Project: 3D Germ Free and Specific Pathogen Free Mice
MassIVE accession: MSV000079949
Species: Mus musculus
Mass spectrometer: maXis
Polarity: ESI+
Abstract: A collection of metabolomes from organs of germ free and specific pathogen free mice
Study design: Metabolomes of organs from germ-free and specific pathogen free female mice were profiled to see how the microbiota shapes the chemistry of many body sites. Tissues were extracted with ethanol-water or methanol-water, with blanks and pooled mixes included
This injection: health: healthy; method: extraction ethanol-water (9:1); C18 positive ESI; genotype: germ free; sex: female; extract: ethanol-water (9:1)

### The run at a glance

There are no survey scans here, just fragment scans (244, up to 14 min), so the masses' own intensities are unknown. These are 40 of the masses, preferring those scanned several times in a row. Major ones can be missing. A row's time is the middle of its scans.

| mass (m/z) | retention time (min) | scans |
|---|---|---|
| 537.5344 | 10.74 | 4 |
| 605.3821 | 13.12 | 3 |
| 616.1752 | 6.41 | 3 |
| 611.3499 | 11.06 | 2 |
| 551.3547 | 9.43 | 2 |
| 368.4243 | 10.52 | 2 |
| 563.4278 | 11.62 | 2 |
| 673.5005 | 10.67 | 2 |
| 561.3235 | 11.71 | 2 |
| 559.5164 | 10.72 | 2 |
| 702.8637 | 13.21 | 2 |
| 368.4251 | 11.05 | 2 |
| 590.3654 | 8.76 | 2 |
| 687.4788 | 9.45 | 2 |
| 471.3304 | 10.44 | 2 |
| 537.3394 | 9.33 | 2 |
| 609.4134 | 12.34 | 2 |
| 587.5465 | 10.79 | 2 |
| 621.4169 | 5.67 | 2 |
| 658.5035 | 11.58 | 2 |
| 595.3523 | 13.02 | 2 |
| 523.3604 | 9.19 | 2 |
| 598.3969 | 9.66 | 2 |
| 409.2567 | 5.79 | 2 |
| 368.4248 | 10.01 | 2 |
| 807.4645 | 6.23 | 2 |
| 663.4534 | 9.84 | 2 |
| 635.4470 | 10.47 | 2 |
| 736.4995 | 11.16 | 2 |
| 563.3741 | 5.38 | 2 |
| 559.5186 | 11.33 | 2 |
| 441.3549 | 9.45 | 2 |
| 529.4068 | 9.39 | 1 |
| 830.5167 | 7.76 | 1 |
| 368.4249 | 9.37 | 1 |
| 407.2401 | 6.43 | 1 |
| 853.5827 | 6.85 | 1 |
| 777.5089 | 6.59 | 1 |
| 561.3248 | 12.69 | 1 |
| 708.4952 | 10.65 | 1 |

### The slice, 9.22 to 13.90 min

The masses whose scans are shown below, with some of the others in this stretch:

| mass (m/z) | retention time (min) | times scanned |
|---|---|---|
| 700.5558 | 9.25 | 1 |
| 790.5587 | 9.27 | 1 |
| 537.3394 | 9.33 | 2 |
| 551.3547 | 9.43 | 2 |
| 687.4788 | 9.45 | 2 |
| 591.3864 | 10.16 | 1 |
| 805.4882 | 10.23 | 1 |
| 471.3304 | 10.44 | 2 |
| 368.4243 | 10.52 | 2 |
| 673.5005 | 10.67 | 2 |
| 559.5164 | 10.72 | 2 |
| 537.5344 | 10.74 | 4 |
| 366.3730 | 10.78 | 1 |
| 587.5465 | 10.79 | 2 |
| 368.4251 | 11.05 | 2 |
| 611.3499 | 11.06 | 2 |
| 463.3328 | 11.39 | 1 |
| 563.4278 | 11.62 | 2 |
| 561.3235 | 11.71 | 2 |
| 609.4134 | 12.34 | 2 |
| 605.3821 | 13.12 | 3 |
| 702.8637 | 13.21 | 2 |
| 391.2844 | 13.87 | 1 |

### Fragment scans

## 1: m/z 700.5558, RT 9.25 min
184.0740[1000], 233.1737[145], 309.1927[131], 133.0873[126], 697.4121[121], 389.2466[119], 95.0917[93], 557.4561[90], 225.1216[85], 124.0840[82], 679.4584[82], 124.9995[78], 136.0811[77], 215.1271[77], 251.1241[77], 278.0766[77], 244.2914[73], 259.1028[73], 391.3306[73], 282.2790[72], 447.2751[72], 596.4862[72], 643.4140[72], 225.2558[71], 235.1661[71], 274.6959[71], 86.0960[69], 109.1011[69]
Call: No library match. No formula scored well. Low-mass fragments fit 109.1011 C8H13+, 86.0960 C5H12N+.

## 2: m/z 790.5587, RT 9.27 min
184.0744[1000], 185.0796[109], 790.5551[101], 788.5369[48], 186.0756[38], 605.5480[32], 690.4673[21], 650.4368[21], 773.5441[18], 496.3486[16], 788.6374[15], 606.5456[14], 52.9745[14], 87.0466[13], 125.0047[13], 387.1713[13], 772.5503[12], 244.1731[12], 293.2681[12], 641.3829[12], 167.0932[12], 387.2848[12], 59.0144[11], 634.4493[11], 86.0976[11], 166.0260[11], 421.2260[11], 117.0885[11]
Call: C42H81NO10P+; most likely C42H80NO10P as [M+H]+. No structure assigned. Confidence 0.90. Likely class: Glycerophospholipids.
Peak formulas, by exact mass:
- 184.0744: C5H15NO4P+
- 790.5551: C42H81NO10P+ (precursor)

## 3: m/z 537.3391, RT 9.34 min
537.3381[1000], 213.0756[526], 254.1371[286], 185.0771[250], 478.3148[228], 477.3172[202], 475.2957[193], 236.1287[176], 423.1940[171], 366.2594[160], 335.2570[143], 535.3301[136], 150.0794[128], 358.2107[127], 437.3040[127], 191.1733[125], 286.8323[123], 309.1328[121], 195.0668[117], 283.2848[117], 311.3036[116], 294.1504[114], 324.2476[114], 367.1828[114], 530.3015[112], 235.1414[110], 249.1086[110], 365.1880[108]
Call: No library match. No formula scored well. Precursor loses C2H4O2 to 477.3172.

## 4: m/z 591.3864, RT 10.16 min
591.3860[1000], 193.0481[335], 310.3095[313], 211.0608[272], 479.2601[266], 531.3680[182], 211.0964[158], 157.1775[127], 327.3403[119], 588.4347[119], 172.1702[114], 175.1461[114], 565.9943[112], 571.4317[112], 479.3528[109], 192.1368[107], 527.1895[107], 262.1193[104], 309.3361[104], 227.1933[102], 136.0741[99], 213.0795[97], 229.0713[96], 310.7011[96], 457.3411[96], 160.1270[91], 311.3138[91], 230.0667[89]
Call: Ion formula probably C34H55O8+. This scan alone may not settle the call.

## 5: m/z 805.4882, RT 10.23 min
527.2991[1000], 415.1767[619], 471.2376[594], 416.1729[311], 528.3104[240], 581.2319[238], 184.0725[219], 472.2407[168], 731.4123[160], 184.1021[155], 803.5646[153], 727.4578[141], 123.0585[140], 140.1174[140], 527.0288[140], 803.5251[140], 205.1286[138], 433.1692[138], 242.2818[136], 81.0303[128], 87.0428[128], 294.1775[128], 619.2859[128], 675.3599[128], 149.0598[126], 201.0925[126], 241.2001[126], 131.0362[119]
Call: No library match. No formula scored well. Low-mass fragments fit 140.1174 C7H14N3+.

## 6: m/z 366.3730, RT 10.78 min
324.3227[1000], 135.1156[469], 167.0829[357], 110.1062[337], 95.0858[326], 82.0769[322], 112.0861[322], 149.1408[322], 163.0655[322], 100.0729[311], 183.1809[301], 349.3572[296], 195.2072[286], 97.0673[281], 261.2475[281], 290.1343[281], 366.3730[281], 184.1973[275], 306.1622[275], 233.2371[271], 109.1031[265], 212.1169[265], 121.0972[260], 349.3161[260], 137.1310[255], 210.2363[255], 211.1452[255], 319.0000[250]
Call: Ion formula probably C24H48NO+. This scan alone may not settle the call. Some main peaks are unassigned, so the spectrum may be mixed.

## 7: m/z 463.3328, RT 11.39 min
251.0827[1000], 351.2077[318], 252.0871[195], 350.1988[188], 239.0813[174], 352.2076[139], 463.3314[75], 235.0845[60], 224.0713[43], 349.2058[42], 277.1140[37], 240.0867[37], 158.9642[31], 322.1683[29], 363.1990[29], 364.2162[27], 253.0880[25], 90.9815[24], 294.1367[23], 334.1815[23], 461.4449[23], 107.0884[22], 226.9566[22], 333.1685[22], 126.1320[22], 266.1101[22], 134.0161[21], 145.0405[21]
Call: Tentatively 1,4-bis(octylamino)anthracene-9,10-dione, CCCCCCCCNc1ccc(NCCCCCCCC)c2c1C(=O)c1ccccc1C2=O or a related isomer (C30H42N2O2, [M+H]+). Confidence 0.52. Likely class: Anthracenes.
Peak formulas, by exact mass:
- 224.0713: C14H10NO2+
- 239.0813: C14H11N2O2+
- 251.0827: C15H11N2O2+
- 350.1988: C22H26N2O2+•
- 351.2077: C22H27N2O2+
- 463.3314: C30H43N2O2+ (precursor)
Possible structures for C30H42N2O2 [M+H]+ (probability):
- 1,4-bis(octylamino)anthracene-9,10-dione, CCCCCCCCNc1ccc(NCCCCCCCC)c2c1C(=O)c1ccccc1C2=O, p=26%
- 1,4-bis(2-ethylhexylamino)anthracene-9,10-dione, CCCCC(CC)CNc1ccc(NCC(CC)CCCC)c2c1C(=O)c1ccccc1C2=O, p=26%
- not listed, p=48%

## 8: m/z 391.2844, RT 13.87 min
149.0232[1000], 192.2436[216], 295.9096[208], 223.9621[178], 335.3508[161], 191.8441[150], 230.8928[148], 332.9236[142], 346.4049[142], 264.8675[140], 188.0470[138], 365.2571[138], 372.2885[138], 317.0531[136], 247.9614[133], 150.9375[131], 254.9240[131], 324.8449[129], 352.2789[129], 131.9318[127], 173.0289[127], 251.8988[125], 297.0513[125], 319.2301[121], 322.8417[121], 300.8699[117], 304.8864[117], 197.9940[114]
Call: Ion formula probably C24H39O4+. Some main peaks are unassigned, so the spectrum may be mixed.

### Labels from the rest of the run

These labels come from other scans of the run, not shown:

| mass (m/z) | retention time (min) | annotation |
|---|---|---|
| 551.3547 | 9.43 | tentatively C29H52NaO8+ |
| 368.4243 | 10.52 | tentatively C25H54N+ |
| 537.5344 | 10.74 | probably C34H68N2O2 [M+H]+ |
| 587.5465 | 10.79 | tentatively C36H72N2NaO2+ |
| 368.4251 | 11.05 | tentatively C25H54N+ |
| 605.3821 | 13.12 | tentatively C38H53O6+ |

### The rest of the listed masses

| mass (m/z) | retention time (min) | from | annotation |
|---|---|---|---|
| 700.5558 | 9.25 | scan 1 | unassigned |
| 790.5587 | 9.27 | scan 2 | probably C42H80NO10P [M+H]+ |
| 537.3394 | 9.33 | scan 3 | unassigned |
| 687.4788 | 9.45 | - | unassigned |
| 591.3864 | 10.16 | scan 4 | tentatively C34H55O8+ |
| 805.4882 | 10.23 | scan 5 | unassigned |
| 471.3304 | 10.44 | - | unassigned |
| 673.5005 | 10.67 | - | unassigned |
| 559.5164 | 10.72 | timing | probably [M+Na]+ of the molecule that gives 537.5344 (C34H68N2O2) |
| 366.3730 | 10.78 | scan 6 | tentatively C24H48NO+ (the spectrum may be mixed) |
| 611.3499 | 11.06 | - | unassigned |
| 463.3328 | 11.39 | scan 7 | tentatively 1,4-bis(octylamino)anthracene-9,10-dione or an isomer, C30H42N2O2 [M+H]+, usually a lab contaminant |
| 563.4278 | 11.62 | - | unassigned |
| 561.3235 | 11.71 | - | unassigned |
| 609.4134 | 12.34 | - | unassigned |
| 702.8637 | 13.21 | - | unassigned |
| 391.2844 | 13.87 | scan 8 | tentatively C24H39O4+ (the spectrum may be mixed) |

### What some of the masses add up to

- At 10.74 min, 2 masses probably come from one molecule, C34H68N2O2: 537.5344 [M+H]+ and 559.5164 [M+Na]+.